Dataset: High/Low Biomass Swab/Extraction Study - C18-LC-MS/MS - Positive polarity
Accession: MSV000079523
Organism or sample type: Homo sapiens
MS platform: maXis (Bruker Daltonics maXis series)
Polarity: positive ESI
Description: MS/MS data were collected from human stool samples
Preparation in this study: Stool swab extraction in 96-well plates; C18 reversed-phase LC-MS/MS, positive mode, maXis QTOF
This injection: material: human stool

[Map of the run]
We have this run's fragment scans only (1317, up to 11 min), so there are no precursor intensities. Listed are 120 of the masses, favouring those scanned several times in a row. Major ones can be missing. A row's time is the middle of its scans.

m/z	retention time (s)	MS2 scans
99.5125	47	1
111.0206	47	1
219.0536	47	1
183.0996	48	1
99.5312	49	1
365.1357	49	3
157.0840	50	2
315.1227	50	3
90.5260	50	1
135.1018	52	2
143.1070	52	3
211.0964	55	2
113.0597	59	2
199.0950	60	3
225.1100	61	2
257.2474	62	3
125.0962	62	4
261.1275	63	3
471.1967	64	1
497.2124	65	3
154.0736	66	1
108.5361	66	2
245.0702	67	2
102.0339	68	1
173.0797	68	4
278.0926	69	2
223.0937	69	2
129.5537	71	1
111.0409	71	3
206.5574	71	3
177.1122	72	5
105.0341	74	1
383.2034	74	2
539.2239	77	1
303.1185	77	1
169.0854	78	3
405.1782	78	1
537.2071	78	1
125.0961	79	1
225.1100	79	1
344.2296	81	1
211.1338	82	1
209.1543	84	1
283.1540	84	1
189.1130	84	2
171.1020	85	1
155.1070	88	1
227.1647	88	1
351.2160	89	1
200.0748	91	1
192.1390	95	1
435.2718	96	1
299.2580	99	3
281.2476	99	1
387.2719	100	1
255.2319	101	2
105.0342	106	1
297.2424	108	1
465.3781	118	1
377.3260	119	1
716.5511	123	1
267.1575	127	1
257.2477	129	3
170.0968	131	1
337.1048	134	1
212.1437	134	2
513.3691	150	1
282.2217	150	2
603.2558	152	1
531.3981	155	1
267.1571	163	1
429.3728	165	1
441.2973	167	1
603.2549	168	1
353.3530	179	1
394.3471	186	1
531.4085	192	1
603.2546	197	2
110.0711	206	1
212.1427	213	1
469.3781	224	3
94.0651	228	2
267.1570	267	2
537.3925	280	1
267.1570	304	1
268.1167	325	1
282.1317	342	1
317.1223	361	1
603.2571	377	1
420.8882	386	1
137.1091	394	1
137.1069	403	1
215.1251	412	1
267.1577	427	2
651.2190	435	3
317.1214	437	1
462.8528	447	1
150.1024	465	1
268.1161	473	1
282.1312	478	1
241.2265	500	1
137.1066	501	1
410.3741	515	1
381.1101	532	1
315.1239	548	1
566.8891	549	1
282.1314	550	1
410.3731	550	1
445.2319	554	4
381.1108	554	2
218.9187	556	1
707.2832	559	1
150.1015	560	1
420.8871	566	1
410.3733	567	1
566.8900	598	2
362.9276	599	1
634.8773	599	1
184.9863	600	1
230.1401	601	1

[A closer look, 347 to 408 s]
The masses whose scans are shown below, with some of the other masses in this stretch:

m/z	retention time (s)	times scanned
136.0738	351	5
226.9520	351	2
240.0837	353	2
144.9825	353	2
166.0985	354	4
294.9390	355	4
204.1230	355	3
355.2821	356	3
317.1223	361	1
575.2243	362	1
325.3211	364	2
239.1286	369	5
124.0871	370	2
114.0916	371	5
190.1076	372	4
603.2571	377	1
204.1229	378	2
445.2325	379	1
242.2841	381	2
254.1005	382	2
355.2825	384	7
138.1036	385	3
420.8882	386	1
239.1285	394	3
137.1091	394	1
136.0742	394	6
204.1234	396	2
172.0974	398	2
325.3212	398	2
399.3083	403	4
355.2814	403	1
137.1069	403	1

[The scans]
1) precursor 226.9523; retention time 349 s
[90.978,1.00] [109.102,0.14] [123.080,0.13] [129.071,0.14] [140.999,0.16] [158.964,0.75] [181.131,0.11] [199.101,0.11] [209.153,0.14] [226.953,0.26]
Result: Reads as salt cluster ion.

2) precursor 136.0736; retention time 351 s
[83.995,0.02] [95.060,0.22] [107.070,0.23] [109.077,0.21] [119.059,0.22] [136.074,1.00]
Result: Ion formula probably C6H11NNaO+. This ion alone may not settle the call.

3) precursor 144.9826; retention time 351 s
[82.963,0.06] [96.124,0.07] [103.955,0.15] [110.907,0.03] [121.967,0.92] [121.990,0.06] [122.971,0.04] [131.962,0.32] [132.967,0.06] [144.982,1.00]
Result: Reads as inorganic or metal-containing ion.

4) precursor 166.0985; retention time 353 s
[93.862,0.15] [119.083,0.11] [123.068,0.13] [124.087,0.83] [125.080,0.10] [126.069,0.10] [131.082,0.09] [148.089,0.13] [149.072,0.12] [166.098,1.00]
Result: Mass differences fit NH3 to 149.072, C2H2O to 124.087. Formula candidates: C8H12N3O+, score 0.52. If right, neutral C8H11N3O, [M+H]+. If C8H12N3O+: fragment formulas: 149.072 C8H9N2O+, 124.087 C6H10N3+. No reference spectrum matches.

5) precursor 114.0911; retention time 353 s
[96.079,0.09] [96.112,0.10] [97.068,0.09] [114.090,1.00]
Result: Ion formula probably C6H12NO+.

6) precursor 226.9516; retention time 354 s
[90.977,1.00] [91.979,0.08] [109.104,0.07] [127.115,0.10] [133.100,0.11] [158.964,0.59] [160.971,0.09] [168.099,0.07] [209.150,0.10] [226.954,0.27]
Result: Reads as salt cluster ion.

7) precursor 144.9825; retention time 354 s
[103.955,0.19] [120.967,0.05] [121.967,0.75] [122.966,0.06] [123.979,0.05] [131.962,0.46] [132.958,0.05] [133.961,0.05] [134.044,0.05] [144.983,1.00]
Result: Reads as iron adduct ion (FeC3H7NO2+).

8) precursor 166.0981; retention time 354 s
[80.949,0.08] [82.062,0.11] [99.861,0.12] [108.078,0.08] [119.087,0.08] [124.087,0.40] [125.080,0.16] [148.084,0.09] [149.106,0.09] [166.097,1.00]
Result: Mass differences fit C2H2O to 124.087. No confident formula. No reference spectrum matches.

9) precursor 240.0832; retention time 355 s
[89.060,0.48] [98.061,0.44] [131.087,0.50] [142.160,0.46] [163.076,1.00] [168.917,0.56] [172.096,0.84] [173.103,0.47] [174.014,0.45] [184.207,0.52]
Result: Fragments with one fitting formula: 98.061 C5H8NO+, 89.060 C4H9O2+. No confident formula. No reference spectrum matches.

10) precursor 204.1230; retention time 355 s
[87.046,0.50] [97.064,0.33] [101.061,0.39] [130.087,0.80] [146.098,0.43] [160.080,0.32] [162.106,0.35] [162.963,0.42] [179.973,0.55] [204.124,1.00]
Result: Ion formula probably C9H18NO4+. A better scan would help confirm this. Much of the strong signal is not assigned to this ion.

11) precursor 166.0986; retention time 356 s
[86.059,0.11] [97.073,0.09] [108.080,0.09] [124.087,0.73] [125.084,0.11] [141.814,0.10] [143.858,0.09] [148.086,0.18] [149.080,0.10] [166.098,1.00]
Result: Mass differences fit C2H2O to 124.087. Formula candidates: C8H12N3O+, score 0.59. If right, neutral C8H11N3O, [M+H]+. If C8H12N3O+: assigned ions: 124.087 C6H10N3+, 108.080 C7H10N+, 86.059 C4H8NO+. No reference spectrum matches.

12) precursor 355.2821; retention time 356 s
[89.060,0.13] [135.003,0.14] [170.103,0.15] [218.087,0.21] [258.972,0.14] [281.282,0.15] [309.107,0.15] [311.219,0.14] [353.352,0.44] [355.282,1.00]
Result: Mass differences fit C2H2O3 to 281.282. Fragments with one fitting formula: 170.103 C6H12N5O+, 89.060 C4H9O2+. No confident formula. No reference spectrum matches.

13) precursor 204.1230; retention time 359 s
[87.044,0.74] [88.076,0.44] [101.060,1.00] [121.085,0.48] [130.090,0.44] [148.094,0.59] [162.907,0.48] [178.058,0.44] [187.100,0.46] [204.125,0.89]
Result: Ion formula probably C9H18NO4+.

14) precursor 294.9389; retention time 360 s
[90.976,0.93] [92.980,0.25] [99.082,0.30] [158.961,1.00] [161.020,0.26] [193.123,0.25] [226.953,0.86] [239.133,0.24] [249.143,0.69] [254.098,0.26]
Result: No confident formula. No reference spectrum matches.

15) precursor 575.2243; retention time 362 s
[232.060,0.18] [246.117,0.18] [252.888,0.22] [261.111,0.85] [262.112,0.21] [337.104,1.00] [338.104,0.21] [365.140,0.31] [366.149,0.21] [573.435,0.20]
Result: Ion formula probably C31H36NaO9+. A better scan would help confirm this.

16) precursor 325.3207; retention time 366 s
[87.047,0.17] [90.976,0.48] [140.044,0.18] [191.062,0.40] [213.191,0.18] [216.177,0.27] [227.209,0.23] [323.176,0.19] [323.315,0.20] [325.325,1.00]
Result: No confident formula. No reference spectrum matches.

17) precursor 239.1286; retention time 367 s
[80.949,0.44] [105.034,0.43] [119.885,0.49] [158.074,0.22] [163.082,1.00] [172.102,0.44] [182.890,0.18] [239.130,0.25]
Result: Ion formula probably C13H19O4+. A better scan would help confirm this. Much of the strong signal is not assigned to this ion.

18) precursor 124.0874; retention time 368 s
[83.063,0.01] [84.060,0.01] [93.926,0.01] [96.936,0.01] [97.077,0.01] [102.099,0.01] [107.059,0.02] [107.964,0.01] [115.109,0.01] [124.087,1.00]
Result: Ion formula probably C6H10N3+.

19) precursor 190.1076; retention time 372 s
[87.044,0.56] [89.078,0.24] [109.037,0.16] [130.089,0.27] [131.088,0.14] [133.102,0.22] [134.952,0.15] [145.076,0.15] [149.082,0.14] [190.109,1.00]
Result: Ion formula probably C8H16NO4+. A better scan would help confirm this.

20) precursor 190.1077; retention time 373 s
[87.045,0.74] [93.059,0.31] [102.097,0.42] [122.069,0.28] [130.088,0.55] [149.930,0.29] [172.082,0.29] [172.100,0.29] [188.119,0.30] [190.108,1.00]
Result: Ion formula probably C8H16NO4+.

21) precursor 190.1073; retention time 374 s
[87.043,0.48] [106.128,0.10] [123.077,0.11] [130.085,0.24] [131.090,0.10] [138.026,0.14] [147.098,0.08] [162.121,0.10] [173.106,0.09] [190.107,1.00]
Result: Ion formula probably C8H16NO4+.
Annotated peaks: 190.107 C8H16NO4+ (precursor); 130.085 C6H12NO2+ loss of C2H4O2; 87.043 C4H7O2+ loss of C4H9NO2

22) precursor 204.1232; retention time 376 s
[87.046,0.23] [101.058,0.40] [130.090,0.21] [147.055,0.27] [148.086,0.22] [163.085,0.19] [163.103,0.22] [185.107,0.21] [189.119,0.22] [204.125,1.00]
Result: Ion formula probably C9H18NO4+. The call may need more than this one scan. Much of the strong signal is not assigned to this ion.

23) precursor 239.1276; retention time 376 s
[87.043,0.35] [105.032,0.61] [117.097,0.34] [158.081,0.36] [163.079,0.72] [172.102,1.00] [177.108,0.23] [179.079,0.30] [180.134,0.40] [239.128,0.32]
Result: Ion formula probably C13H19O4+. A better scan would help confirm this. Much of the strong signal is not assigned to this ion.

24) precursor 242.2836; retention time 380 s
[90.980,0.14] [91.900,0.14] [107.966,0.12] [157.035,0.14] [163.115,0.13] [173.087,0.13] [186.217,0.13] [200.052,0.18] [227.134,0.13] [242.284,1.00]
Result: Ion formula probably C16H36N+. A better scan would help confirm this.

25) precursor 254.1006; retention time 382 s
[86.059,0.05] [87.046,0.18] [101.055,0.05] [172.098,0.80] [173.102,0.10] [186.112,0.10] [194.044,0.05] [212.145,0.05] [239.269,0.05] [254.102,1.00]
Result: Fragments with one fitting formula: 86.059 C4H8NO+. Formula candidates: C12H16NO5+, score 0.16. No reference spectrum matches.

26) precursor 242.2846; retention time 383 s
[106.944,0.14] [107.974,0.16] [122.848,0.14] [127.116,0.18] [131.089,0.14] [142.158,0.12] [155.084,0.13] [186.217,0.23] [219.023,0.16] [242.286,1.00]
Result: Ion formula probably C16H36N+. Much of the strong signal is not assigned to this ion.

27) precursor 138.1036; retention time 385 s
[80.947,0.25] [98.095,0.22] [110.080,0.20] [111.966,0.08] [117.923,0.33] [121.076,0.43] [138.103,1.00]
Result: Mass differences fit NH3 to 121.076. No confident formula. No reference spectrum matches.

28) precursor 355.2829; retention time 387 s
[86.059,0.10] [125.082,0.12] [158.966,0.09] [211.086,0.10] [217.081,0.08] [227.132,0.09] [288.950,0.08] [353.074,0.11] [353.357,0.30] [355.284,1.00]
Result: Fragments with one fitting formula: 86.059 C4H8NO+. No confident formula. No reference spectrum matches.

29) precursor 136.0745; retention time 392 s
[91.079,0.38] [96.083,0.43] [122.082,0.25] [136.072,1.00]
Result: Ion formula probably C6H11NNaO+. A better scan would help confirm this.

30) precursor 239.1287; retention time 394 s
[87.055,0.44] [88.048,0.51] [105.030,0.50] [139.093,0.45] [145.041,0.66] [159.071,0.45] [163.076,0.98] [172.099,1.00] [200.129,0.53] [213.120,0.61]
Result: The ion is C13H19O4+. A better scan would help confirm this. Much of the strong signal is not assigned to this ion.

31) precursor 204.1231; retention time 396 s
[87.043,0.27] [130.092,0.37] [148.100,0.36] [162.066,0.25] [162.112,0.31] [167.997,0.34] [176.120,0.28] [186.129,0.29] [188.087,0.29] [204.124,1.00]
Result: Ion formula probably C9H18NO4+. The call may need more than this one scan. Much of the strong signal is not assigned to this ion.

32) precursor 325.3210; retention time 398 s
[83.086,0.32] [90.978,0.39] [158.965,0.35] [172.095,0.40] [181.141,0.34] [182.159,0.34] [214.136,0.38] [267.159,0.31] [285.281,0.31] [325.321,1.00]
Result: Fragments with one fitting formula: 83.086 C6H11+. No confident formula. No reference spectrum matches.

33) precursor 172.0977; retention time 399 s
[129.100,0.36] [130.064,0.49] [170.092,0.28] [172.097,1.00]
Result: Ion formula probably C8H14NO3+. A better scan would help confirm this.

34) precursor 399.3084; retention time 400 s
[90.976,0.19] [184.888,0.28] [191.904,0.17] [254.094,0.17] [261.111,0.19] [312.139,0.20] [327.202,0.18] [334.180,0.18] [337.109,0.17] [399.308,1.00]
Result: Ion formula probably C21H44NaO5+. This ion alone may not settle the call. Much of the strong signal is not assigned to this ion.

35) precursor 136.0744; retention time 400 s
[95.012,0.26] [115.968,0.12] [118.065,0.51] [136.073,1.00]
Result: Ion formula probably C6H11NNaO+. A better scan would help confirm this.

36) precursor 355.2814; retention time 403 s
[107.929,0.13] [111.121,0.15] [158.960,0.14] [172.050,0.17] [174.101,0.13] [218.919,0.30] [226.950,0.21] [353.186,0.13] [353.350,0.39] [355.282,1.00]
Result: The ion is C19H40NaO4+. This ion alone may not settle the call. Much of the strong signal is not assigned to this ion.

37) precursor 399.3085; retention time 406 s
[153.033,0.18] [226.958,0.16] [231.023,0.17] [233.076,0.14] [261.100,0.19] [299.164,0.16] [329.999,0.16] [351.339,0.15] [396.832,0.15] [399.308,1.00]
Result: The ion is C21H44NaO5+. This ion alone may not settle the call. Much of the strong signal is not assigned to this ion.

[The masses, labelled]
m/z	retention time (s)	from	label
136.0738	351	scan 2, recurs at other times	tentatively C6H11NNaO+ (perhaps background, or a peak's tail)
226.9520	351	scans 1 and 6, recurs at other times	probably a salt cluster ion (perhaps background, or a peak's tail)
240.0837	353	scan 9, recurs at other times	unknown (perhaps background, or a peak's tail)
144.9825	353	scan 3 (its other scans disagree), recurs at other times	probably an inorganic or metal-containing ion (perhaps background, or a peak's tail)
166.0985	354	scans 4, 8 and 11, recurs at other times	unknown (perhaps background, or a peak's tail)
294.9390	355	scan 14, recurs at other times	unknown (perhaps background, or a peak's tail)
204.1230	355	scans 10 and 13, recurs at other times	tentatively C9H18NO4+ (the spectrum may be mixed) (perhaps background, or a peak's tail)
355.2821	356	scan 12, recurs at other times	unknown (perhaps background, or a peak's tail)
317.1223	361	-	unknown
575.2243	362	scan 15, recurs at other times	tentatively C31H36NaO9+ (perhaps background, or a peak's tail)
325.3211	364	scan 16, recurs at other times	unknown (perhaps background, or a peak's tail)
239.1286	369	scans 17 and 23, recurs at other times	tentatively C13H19O4+ (the spectrum may be mixed) (perhaps background, or a peak's tail)
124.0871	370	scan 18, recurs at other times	tentatively C6H10N3+ (perhaps background, or a peak's tail)
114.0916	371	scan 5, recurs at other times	tentatively C6H12NO+ (perhaps background, or a peak's tail)
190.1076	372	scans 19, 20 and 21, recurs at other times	tentatively C8H16NO4+ (perhaps background, or a peak's tail)
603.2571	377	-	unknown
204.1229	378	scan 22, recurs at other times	tentatively C9H18NO4+ (the spectrum may be mixed) (perhaps background, or a peak's tail)
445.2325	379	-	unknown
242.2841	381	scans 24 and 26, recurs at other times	tentatively C16H36N+ (perhaps background, or a peak's tail)
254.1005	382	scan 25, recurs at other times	unknown (perhaps background, or a peak's tail)
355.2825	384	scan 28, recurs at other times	unknown (perhaps background, or a peak's tail)
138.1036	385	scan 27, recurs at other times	unknown (perhaps background, or a peak's tail)
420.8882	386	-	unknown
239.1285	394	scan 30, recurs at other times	probably C13H19O4+ (the spectrum may be mixed) (perhaps background, or a peak's tail)
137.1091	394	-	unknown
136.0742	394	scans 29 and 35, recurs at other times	tentatively C6H11NNaO+ (perhaps background, or a peak's tail)
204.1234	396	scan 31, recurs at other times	tentatively C9H18NO4+ (the spectrum may be mixed) (perhaps background, or a peak's tail)
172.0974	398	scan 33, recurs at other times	tentatively C8H14NO3+ (perhaps background, or a peak's tail)
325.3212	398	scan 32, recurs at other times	unknown (perhaps background, or a peak's tail)
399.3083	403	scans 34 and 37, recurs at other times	tentatively C21H44NaO5+ (the spectrum may be mixed) (perhaps background, or a peak's tail)
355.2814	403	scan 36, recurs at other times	probably C19H40NaO4+ (the spectrum may be mixed) (perhaps background, or a peak's tail)
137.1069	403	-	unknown